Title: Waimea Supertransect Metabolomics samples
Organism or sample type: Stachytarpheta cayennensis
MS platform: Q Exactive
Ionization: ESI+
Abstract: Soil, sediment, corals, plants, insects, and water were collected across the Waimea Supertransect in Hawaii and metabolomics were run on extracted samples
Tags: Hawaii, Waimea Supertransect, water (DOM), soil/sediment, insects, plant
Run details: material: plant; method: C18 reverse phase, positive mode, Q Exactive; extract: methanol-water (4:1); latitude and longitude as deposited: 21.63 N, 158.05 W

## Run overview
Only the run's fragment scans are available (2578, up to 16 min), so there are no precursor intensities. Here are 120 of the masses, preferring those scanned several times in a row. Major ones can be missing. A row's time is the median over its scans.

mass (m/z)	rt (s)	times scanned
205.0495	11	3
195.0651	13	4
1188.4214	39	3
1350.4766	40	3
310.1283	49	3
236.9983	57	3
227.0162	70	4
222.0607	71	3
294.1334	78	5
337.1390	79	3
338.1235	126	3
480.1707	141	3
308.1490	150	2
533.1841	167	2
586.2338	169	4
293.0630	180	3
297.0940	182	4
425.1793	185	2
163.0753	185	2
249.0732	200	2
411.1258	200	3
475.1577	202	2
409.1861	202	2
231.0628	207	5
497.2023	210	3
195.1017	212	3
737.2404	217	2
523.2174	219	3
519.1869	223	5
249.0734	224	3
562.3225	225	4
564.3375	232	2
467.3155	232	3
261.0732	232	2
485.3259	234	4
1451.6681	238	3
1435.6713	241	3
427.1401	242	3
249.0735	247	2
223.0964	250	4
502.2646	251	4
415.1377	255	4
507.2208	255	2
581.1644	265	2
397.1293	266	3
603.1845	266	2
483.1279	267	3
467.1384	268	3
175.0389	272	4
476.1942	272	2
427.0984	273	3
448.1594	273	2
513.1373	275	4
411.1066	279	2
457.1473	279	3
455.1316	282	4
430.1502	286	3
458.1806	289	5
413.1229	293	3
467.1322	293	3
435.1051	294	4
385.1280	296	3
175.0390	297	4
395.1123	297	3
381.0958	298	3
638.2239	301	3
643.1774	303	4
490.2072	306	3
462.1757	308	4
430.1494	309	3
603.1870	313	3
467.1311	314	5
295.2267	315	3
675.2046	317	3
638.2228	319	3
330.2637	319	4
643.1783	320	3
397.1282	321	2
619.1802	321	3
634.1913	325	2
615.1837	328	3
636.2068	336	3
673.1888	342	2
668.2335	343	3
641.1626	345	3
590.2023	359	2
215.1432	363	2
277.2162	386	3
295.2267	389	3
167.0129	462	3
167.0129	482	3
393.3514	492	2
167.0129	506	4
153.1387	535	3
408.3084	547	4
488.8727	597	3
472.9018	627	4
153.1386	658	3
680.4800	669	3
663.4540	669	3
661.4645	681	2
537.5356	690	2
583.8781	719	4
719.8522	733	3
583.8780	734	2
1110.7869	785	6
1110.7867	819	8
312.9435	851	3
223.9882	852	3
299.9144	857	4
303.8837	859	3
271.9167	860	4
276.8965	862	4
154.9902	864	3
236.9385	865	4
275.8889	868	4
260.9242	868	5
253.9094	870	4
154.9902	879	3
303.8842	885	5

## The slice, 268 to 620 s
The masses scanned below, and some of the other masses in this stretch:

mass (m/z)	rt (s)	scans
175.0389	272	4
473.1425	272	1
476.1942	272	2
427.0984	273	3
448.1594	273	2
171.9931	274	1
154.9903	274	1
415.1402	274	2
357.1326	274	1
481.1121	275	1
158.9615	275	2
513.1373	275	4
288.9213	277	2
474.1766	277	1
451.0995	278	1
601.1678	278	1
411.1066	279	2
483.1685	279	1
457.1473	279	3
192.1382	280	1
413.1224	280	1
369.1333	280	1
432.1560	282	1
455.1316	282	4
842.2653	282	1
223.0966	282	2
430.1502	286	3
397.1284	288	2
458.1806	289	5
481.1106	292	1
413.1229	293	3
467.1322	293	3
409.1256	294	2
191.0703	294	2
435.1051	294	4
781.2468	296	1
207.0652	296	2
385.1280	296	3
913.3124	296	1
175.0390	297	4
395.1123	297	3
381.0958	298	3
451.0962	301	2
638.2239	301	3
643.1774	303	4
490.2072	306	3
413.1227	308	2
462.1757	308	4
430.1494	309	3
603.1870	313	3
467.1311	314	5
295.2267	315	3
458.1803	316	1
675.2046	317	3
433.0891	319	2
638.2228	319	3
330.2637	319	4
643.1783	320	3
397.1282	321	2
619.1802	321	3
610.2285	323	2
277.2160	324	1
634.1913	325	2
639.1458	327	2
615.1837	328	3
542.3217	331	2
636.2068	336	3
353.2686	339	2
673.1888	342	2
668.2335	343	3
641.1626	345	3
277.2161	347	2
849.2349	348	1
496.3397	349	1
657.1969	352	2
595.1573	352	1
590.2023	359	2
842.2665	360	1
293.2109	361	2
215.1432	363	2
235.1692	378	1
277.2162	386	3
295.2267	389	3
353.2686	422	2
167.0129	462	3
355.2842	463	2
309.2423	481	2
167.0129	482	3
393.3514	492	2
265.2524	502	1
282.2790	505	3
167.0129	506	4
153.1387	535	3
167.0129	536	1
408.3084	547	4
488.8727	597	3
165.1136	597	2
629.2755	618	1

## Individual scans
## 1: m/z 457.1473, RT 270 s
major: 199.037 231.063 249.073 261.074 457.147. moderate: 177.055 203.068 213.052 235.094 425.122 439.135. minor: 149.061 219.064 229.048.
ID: Likely formula C22H26O9 ([M+Na]+, ion C22H26NaO9+). Estimated probability 0.79.
Fragment ions: 177.055 C10H9O3+; 199.037 C10H8NaO3+; 203.068 C10H12NaO3+; 213.052 C11H10NaO3+; 219.064 C10H12NaO4+; 231.063 C11H12NaO4+; 235.094 C11H16NaO4+; 249.073 C11H14NaO5+; 261.074 C12H14NaO5+; 425.122 C21H22NaO8+ (CH4O lost); 457.147 C22H26NaO9+ precursor

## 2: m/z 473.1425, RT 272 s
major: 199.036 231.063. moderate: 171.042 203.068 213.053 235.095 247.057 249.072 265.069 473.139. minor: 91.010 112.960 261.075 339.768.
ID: Likely formula C22H26O10 ([M+Na]+, ion C22H26NaO10+). Estimated probability 0.71.
Fragment ions: 171.042 C9H8NaO2+; 199.036 C10H8NaO3+; 203.068 C10H12NaO3+; 213.053 C11H10NaO3+; 231.063 C11H12NaO4+; 235.095 C11H16NaO4+; 261.075 C12H14NaO5+; 265.069 C11H14NaO6+; 473.139 C22H26NaO10+ precursor

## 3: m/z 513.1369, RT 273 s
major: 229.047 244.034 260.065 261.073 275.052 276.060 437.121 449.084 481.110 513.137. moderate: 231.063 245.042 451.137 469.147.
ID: Likely formula C24H26O11 ([M+Na]+, ion C24H26NaO11+). Estimated probability 0.88.
Fragment ions: 229.047 C11H10NaO4+; 231.063 C11H12NaO4+; 244.034 C11H9NaO5+•; 245.042 C11H10NaO5+; 260.065 C12H13NaO5+•; 261.073 C12H14NaO5+; 275.052 C12H12NaO6+; 276.060 C12H13NaO6+•; 437.121 C22H22NaO8+ (C2H4O3 lost); 451.137 C23H24NaO8+ (CH2O3 lost); 469.147 C23H26NaO9+ (CO2 lost); 481.110 C23H22NaO10+ (CH4O lost); 513.137 C24H26NaO11+ precursor

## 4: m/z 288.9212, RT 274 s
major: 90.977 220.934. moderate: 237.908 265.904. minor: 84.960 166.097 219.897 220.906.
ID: Likely inorganic or metal-containing ion. Estimated probability 0.80.

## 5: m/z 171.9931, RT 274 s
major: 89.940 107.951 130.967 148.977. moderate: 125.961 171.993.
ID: Likely inorganic or metal-containing ion. Estimated probability 0.80.

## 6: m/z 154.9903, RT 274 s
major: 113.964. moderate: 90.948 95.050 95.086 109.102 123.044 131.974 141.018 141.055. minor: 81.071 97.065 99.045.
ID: Reads as iron adduct ion (FeC4H7N2O+). Estimated probability 0.86.

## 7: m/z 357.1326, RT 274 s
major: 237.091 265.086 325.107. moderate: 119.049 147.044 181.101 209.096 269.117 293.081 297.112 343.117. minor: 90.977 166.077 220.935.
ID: Likely formula C20H20O6 ([M+H]+, ion C20H21O6+). Estimated probability 0.86.
Fragment ions: 119.049 C8H7O+; 147.044 C9H7O2+; 181.101 C14H13+; 209.096 C15H13O+; 237.091 C16H13O2+; 265.086 C17H13O3+ (C3H8O3 lost); 269.117 C17H17O3+ (C3H4O3 lost); 293.081 C18H13O4+; 297.112 C18H17O4+ (C2H4O2 lost); 325.107 C19H17O5+ (CH4O lost)

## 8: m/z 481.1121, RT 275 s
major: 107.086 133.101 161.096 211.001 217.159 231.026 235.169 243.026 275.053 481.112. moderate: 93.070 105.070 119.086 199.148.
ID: Likely formula C23H22O10 ([M+Na]+, ion C23H22NaO10+). This scan alone may not settle the call. Estimated probability 0.87.
Fragment ions: 93.070 C7H9+; 105.070 C8H9+; 107.086 C8H11+; 119.086 C9H11+; 133.101 C10H13+; 161.096 C11H13O+; 199.148 C15H19+; 231.026 C10H8NaO5+; 243.026 C11H8NaO5+; 275.053 C12H12NaO6+; 481.112 C23H22NaO10+ precursor

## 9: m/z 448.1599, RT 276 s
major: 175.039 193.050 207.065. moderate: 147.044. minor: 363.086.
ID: Likely formula C22H22O9 ([M+NH4]+, ion C22H26NO9+). Estimated probability 0.73.
Fragment ions: 147.044 C9H7O2+; 175.039 C10H7O3+; 193.050 C10H9O4+; 207.065 C11H11O4+
Possible structures for C22H22O9 [M+NH4]+ (probability): COc1cc(C=CC(=O)Oc2c(OC)cc(C=CC(=O)O)cc2OC)cc(OC)c1O: 21%; not listed: 79%

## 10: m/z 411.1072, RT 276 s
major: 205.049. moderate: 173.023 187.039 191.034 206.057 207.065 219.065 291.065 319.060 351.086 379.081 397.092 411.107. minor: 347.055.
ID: Tentative composition C22H19O8+. Estimated probability 0.52.
Fragment ions: 187.039 C11H7O3+; 191.034 C10H7O4+; 205.049 C11H9O4+; 206.057 C11H10O4+•; 207.065 C11H11O4+; 219.065 C12H11O4+; 397.092 C21H17O8+ (CH2 lost); 411.107 C22H19O8+ precursor

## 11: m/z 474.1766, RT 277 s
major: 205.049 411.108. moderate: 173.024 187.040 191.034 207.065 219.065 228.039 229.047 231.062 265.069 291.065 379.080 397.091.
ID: Likely formula C24H24O9 ([M+NH4]+, ion C24H28NO9+). Estimated probability 0.89.
Fragment ions: 187.040 C11H7O3+; 191.034 C10H7O4+; 205.049 C11H9O4+; 207.065 C11H11O4+; 219.065 C12H11O4+; 411.108 C22H19O8+

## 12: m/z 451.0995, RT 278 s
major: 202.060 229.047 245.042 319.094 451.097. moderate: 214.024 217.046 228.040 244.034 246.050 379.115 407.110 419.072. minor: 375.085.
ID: Tentative composition C22H20NaO9+. This scan alone may not settle the call. Estimated probability 0.78.
Fragment ions: 202.060 C10H11NaO3+•; 229.047 C11H10NaO4+; 245.042 C11H10NaO5+; 246.050 C11H11NaO5+•; 319.094 C18H16NaO4+; 375.085 C20H16NaO6+ (C2H4O3 lost); 407.110 C21H20NaO7+ (CO2 lost); 451.097 C22H20NaO9+ precursor

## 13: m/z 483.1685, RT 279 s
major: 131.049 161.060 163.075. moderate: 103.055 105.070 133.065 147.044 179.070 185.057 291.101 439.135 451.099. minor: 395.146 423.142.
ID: Low-mass fragments fit 133.065 C9H9O+, 105.070 C8H9+, 103.055 C8H7+.

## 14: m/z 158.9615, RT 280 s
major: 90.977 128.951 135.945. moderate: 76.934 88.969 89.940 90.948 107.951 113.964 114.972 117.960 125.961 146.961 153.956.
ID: Likely salt cluster ion. Estimated probability 0.80.

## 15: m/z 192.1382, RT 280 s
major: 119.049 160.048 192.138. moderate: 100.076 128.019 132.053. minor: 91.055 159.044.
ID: Formula candidates: C12H18NO+, score 0.71. If right, neutral C12H17NO, [M+H]+. If C12H18NO+: assigned ions: 119.049 C8H7O+, 100.076 C5H10NO+.

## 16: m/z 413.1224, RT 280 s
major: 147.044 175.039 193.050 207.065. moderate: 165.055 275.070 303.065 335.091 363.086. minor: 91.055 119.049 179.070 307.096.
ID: Tentative composition C22H21O8+. Estimated probability 0.59.
Fragment ions: 147.044 C9H7O2+; 165.055 C9H9O3+; 175.039 C10H7O3+; 193.050 C10H9O4+; 207.065 C11H11O4+; 275.070 C18H11O3+; 303.065 C19H11O4+; 335.091 C20H15O5+ (C2H6O3 lost); 363.086 C21H15O6+

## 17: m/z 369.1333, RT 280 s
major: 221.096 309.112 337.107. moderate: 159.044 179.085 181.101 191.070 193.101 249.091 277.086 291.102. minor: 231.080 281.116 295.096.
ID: Likely formula C21H20O6 ([M+H]+, ion C21H21O6+). Estimated probability 0.76.
Fragment ions: 159.044 C10H7O2+; 179.085 C14H11+; 181.101 C14H13+; 191.070 C11H11O3+; 193.101 C15H13+; 221.096 C16H13O+; 231.080 C17H11O+; 249.091 C17H13O2+; 277.086 C18H13O3+ (C3H8O3 lost); 291.102 C19H15O3+ (C2H6O3 lost); 309.112 C19H17O4+ (C2H4O2 lost); 337.107 C20H17O5+ (CH4O lost)

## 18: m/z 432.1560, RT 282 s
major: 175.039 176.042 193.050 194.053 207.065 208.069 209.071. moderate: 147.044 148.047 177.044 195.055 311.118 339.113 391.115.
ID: Tentative composition C22H24NO8+. What was isolated is the M+2 isotope of that ion.

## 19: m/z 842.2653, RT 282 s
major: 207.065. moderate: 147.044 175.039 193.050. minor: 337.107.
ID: Tentative composition C44H44NO16+. Another ion of the same compound would help confirm this. Estimated probability 0.81.
Fragment ions: 147.044 C9H7O2+; 175.039 C10H7O3+; 193.050 C10H9O4+; 207.065 C11H11O4+

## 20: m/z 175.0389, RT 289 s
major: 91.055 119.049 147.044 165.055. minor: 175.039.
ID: Composition C10H7O3+; not identified further. Estimated probability 1.00.
Fragment ions: 91.055 C7H7+ (C3O3 lost); 119.049 C8H7O+ (C2O2 lost); 147.044 C9H7O2+ (CO lost); 175.039 C10H7O3+ precursor

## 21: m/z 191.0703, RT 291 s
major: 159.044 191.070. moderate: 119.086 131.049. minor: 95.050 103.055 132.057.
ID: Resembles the [M+H-H2O]+ spectrum of Sinapyl alcohol (COc1cc(C=CCO)cc(OC)c1O, m/z 193.0859); the precursor differs by -H2. 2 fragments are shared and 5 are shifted. Ion formula C11H11O3+. The scaffold is a hypothesis.
Fragment ions: 95.050 C6H7O+ (C5H4O2 lost); 103.055 C8H7+ (C3H4O3 lost); 119.086 C9H11+ (C2O3 lost); 131.049 C9H7O+ (C2H4O2 lost); 159.044 C10H7O2+ (CH4O lost); 191.070 C11H11O3+ precursor

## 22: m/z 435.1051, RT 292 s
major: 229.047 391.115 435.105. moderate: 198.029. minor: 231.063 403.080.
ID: Composition C22H20NaO8+; not identified further. Estimated probability 0.94.
Fragment ions: 198.029 C10H7NaO3+•; 229.047 C11H10NaO4+; 435.105 C22H20NaO8+ precursor

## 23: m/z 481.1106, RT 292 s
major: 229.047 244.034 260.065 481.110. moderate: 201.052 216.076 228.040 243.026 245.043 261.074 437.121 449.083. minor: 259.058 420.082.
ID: Likely formula C23H22O10 ([M+Na]+, ion C23H22NaO10+). Estimated probability 0.96.
Fragment ions: 201.052 C10H10NaO3+; 216.076 C11H13NaO3+•; 228.040 C11H9NaO4+•; 229.047 C11H10NaO4+; 243.026 C11H8NaO5+; 244.034 C11H9NaO5+•; 245.043 C11H10NaO5+; 259.058 C12H12NaO5+; 260.065 C12H13NaO5+•; 261.074 C12H14NaO5+; 437.121 C22H22NaO8+ (CO2 lost); 481.110 C23H22NaO10+ precursor

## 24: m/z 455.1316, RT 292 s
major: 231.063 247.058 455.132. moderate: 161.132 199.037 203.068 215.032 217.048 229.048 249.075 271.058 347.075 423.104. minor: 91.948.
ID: Likely formula C22H24O9 ([M+Na]+, ion C22H24NaO9+). Estimated probability 0.98.
Fragment ions: 199.037 C10H8NaO3+; 203.068 C10H12NaO3+; 215.032 C10H8NaO4+; 217.048 C10H10NaO4+; 229.048 C11H10NaO4+; 231.063 C11H12NaO4+; 247.058 C11H12NaO5+; 249.075 C13H13O5+; 271.058 C13H12NaO5+; 347.075 C15H16NaO8+; 455.132 C22H24NaO9+ precursor

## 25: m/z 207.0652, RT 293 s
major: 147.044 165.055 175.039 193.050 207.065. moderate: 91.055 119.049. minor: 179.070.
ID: Composition C11H11O4+; not identified further. Estimated probability 1.00.
Fragment ions: 91.055 C7H7+; 119.049 C8H7O+ (C3H4O3 lost); 147.044 C9H7O2+ (C2H4O2 lost); 165.055 C9H9O3+ (C2H2O lost); 175.039 C10H7O3+ (CH4O lost); 193.050 C10H9O4+ (CH2 lost); 207.065 C11H11O4+ precursor

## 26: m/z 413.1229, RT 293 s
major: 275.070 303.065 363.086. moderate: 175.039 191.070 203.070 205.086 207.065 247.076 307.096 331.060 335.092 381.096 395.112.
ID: Composition C22H21O8+; not identified further. Estimated probability 0.98.
Fragment ions: 175.039 C10H7O3+; 191.070 C11H11O3+; 203.070 C12H11O3+; 205.086 C12H13O3+; 207.065 C11H11O4+; 247.076 C17H11O2+; 275.070 C18H11O3+; 303.065 C19H11O4+; 331.060 C20H11O5+; 335.092 C20H15O5+ (C2H6O3 lost); 363.086 C21H15O6+; 395.112 C22H19O7+ (H2O lost)

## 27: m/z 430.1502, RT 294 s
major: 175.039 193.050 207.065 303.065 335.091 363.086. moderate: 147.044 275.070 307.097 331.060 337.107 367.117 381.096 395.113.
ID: Composition C22H24NO8+; not identified further. Estimated probability 0.95.
Fragment ions: 147.044 C9H7O2+; 175.039 C10H7O3+; 193.050 C10H9O4+; 207.065 C11H11O4+; 303.065 C19H11O4+; 307.097 C19H15O4+; 331.060 C20H11O5+; 335.091 C20H15O5+; 337.107 C20H17O5+ (C2H7NO3 lost); 363.086 C21H15O6+; 367.117 C21H19O6+ (CH5NO2 lost); 395.113 C22H19O7+ (H2O + NH3 lost)

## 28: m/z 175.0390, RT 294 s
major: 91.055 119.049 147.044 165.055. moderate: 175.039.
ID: Composition C10H7O3+; not identified further. Estimated probability 1.00.
Fragment ions: 91.055 C7H7+ (C3O3 lost); 119.049 C8H7O+ (C2O2 lost); 147.044 C9H7O2+ (CO lost); 175.039 C10H7O3+ precursor

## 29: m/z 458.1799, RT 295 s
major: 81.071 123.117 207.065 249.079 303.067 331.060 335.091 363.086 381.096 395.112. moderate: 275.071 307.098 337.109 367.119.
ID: Composition C24H28NO8+; not identified further. Estimated probability 0.91.
Fragment ions: 81.071 C6H9+; 123.117 C9H15+; 207.065 C11H11O4+; 249.079 C16H11NO2+•; 307.098 C19H15O4+; 337.109 C20H17O5+; 363.086 C21H15O6+; 367.119 C21H19O6+ (C3H9NO2 lost)

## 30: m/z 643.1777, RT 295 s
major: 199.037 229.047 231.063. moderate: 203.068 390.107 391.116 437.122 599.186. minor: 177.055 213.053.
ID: Likely formula C33H32O12 ([M+Na]+, ion C33H32NaO12+). Estimated probability 0.95.
Fragment ions: 199.037 C10H8NaO3+; 203.068 C10H12NaO3+; 229.047 C11H10NaO4+; 231.063 C11H12NaO4+; 390.107 C21H19NaO6+•; 391.116 C21H20NaO6+; 437.122 C22H22NaO8+
Possible structures for C33H32O12 [M+Na]+ (probability): COC(=O)C=Cc1ccc(OC(=Cc2ccc(OC(=Cc3ccc(OC)c(OC)c3)C(=O)OC)c(OC)c2)C(=O)O)c(OC)c1 (in silico): 6%; CCOC(=O)C=Cc1cc(OC)c(O)c(-c2cc(C=C(Oc3ccc(C=CC(=O)OC)cc3OC)C(=O)O)cc(OC)c2O)c1 (in silico): 6%; not listed: 88%

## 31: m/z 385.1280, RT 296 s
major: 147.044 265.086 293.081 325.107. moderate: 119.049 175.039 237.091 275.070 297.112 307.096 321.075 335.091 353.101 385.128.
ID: Composition C21H21O7+; not identified further. Estimated probability 0.99.
Fragment ions: 119.049 C8H7O+; 147.044 C9H7O2+; 175.039 C10H7O3+; 237.091 C16H13O2+; 265.086 C17H13O3+; 275.070 C18H11O3+; 293.081 C18H13O4+ (C3H8O3 lost); 297.112 C18H17O4+ (C3H4O3 lost); 307.096 C19H15O4+ (C2H6O3 lost); 325.107 C19H17O5+ (C2H4O2 lost); 385.128 C21H21O7+ precursor

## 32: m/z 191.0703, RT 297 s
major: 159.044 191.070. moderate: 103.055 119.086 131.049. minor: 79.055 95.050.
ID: Level 3: related to the [M+H-H2O]+ ion of Sinapyl alcohol, COc1cc(C=CCO)cc(OC)c1O, with -H2 (-2.0157 Da). 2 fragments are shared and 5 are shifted. Ion formula C11H11O3+. The formula is firmer than the structure.
Fragment ions: 79.055 C6H7+; 95.050 C6H7O+ (C5H4O2 lost); 103.055 C8H7+ (C3H4O3 lost); 119.086 C9H11+ (C2O3 lost); 131.049 C9H7O+ (C2H4O2 lost); 159.044 C10H7O2+ (CH4O lost); 191.070 C11H11O3+ precursor

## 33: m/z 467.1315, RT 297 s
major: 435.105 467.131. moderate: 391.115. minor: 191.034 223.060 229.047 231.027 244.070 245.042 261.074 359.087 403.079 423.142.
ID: Likely formula C23H24O9 ([M+Na]+, ion C23H24NaO9+). Estimated probability 0.98.
Fragment ions: 223.060 C11H11O5+; 231.027 C10H8NaO5+; 245.042 C11H10NaO5+; 391.115 C21H20NaO6+ (C2H4O3 lost); 423.142 C22H24NaO7+ (CO2 lost); 435.105 C22H20NaO8+ (CH4O lost); 467.131 C23H24NaO9+ precursor

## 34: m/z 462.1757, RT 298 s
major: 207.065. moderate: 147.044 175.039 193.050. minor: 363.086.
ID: Tentative composition C23H28NO9+. Estimated probability 0.80.
Fragment ions: 147.044 C9H7O2+; 175.039 C10H7O3+; 193.050 C10H9O4+; 207.065 C11H11O4+

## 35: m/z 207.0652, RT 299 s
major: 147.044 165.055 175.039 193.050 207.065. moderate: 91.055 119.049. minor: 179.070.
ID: Composition C11H11O4+; not identified further. Estimated probability 1.00.
Fragment ions: 91.055 C7H7+; 119.049 C8H7O+ (C3H4O3 lost); 147.044 C9H7O2+ (C2H4O2 lost); 165.055 C9H9O3+ (C2H2O lost); 175.039 C10H7O3+ (CH4O lost); 193.050 C10H9O4+ (CH2 lost); 207.065 C11H11O4+ precursor

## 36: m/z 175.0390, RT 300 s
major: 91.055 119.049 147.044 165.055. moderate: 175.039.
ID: Composition C10H7O3+; not identified further. Estimated probability 1.00.
Fragment ions: 91.055 C7H7+ (C3O3 lost); 119.049 C8H7O+ (C2O2 lost); 147.044 C9H7O2+ (CO lost); 175.039 C10H7O3+ precursor

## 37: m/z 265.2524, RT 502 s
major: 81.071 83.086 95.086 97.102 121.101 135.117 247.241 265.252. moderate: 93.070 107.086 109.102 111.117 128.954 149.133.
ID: Likely formula C18H34O2 ([M+H-H2O]+, ion C18H33O+). Estimated probability 0.90. Class: Fatty Acyls.
Fragment ions: 81.071 C6H9+; 83.086 C6H11+; 93.070 C7H9+; 95.086 C7H11+; 97.102 C7H13+; 107.086 C8H11+; 109.102 C8H13+; 111.117 C8H15+; 121.101 C9H13+; 135.117 C10H15+; 149.133 C11H17+; 265.252 C18H33O+ precursor

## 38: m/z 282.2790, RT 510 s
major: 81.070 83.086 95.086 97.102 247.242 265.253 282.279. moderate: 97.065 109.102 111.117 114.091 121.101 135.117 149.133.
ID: A weak lead: FA 18:1 amide, C18H35NO, [M+H]+. Estimated probability 0.52.
Fragment ions: 81.070 C6H9+; 83.086 C6H11+; 95.086 C7H11+; 97.065 C6H9O+; 97.102 C7H13+; 109.102 C8H13+; 111.117 C8H15+; 114.091 C6H12NO+; 121.101 C9H13+; 135.117 C10H15+; 149.133 C11H17+; 247.242 C18H31+ (H2O + NH3 lost); 265.253 C18H33O+ (NH3 lost); 282.279 C18H36NO+ precursor

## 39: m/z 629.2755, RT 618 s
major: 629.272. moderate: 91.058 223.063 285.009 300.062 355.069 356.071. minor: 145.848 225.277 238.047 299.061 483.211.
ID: Likely siloxane background ion. Estimated probability 0.95.

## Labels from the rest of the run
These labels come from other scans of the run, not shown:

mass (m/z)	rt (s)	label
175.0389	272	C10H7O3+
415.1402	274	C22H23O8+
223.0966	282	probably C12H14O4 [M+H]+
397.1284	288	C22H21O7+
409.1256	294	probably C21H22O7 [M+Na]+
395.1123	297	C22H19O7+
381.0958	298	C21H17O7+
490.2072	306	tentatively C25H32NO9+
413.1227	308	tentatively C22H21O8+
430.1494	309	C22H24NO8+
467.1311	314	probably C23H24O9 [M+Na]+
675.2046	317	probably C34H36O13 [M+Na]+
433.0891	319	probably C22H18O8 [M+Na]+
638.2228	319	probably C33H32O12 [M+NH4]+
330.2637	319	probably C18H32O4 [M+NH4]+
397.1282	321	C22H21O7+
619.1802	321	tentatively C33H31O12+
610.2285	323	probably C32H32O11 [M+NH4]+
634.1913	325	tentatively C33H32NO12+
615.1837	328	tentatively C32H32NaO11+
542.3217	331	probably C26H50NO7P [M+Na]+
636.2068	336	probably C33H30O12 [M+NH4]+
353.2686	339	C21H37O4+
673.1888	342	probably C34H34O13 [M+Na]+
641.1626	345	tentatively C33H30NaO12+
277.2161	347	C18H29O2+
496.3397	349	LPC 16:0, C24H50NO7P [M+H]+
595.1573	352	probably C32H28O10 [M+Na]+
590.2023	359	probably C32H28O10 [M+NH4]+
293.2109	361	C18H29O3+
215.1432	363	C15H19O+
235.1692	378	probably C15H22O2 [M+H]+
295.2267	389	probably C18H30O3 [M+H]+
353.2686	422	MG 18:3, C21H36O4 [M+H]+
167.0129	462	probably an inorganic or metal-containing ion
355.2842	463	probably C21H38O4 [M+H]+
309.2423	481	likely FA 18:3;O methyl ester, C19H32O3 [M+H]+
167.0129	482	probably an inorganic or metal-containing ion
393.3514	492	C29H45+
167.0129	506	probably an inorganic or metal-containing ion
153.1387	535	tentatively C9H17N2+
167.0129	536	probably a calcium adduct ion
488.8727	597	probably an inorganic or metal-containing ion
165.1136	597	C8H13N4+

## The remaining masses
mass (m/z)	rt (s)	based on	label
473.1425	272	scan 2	probably C22H26O10 [M+Na]+
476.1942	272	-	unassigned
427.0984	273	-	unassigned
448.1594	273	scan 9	probably C22H22O9 [M+NH4]+
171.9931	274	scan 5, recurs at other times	probably an inorganic or metal-containing ion (perhaps background, or a peak's tail)
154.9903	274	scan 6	probably an iron adduct ion
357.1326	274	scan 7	probably C20H20O6 [M+H]+
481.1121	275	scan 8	probably C23H22O10 [M+Na]+
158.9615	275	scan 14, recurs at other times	probably a salt cluster ion (perhaps background, or a peak's tail)
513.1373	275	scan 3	probably C24H26O11 [M+Na]+
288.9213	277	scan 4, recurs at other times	probably an inorganic or metal-containing ion (perhaps background, or a peak's tail)
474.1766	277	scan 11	probably C24H24O9 [M+NH4]+
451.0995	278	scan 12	tentatively C22H20NaO9+
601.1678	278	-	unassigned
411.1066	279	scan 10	tentatively C22H19O8+
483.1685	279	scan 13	unassigned
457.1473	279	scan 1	probably C22H26O9 [M+Na]+
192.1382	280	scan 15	unassigned
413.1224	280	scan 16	tentatively C22H21O8+
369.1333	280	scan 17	probably C21H20O6 [M+H]+
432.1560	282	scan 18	perhaps an isotope peak of C22H24NO8+
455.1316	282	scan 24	probably C22H24O9 [M+Na]+
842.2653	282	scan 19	tentatively C44H44NO16+
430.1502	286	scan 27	C22H24NO8+
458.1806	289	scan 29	C24H28NO8+
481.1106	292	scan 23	probably C23H22O10 [M+Na]+
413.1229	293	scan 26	C22H21O8+
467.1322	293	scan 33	probably C23H24O9 [M+Na]+
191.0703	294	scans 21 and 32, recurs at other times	C11H11O3+ (perhaps background, or a peak's tail)
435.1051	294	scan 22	C22H20NaO8+
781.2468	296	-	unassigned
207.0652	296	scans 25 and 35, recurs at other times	C11H11O4+ (perhaps background, or a peak's tail)
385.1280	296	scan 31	C21H21O7+
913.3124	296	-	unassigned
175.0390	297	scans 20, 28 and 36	C10H7O3+
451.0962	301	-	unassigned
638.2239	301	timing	probably [M+NH4]+ of the molecule that gives 643.1774 (C33H32O12)
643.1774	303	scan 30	probably C33H32O12 [M+Na]+
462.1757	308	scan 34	tentatively C23H28NO9+
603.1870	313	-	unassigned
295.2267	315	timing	probably [M+H-H2O]+ of the molecule that gives 330.2637 (C18H32O4)
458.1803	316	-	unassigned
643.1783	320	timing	probably [M+Na]+ of the molecule that gives 638.2228 (C33H32O12)
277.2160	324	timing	probably [M+H-2H2O]+ of the molecule that gives 330.2637 (C18H32O4)
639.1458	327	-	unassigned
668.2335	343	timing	probably [M+NH4]+ of the molecule that gives 673.1888 (C34H34O13)
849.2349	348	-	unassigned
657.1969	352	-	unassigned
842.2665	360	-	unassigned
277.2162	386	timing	probably [M+H-H2O]+ of the molecule that gives 295.2267 (C18H30O3)
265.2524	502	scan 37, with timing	probably [M+H-NH3]+ of the molecule that gives 282.2790 (tentatively FA 18:1 amide), usually a lab contaminant
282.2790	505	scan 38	tentatively FA 18:1 amide, C18H35NO [M+H]+, usually a lab contaminant
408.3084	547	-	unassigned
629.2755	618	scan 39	probably a siloxane background ion

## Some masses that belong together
- At 303 s, 2 masses probably come from one molecule, C33H32O12: 643.1774 [M+Na]+ and 638.2239 [M+NH4]+.
- At 319 s, 2 masses probably come from one molecule, C33H32O12: 638.2228 [M+NH4]+ and 643.1783 [M+Na]+.
- At 319 s, 3 masses probably come from one molecule, C18H32O4: 330.2637 [M+NH4]+, 295.2267 [M+H-H2O]+ and 277.2160 [M+H-2H2O]+.
- At 342 s, 2 masses probably come from one molecule, C34H34O13: 673.1888 [M+Na]+ and 668.2335 [M+NH4]+.
- At 389 s, 2 masses probably come from one molecule, C18H30O3: 295.2267 [M+H]+ and 277.2162 [M+H-H2O]+.
- At 505 s, 2 masses probably come from one molecule, tentatively FA 18:1 amide (C18H35NO), usually a lab contaminant: 282.2790 [M+H]+ and 265.2524 [M+H-NH3]+.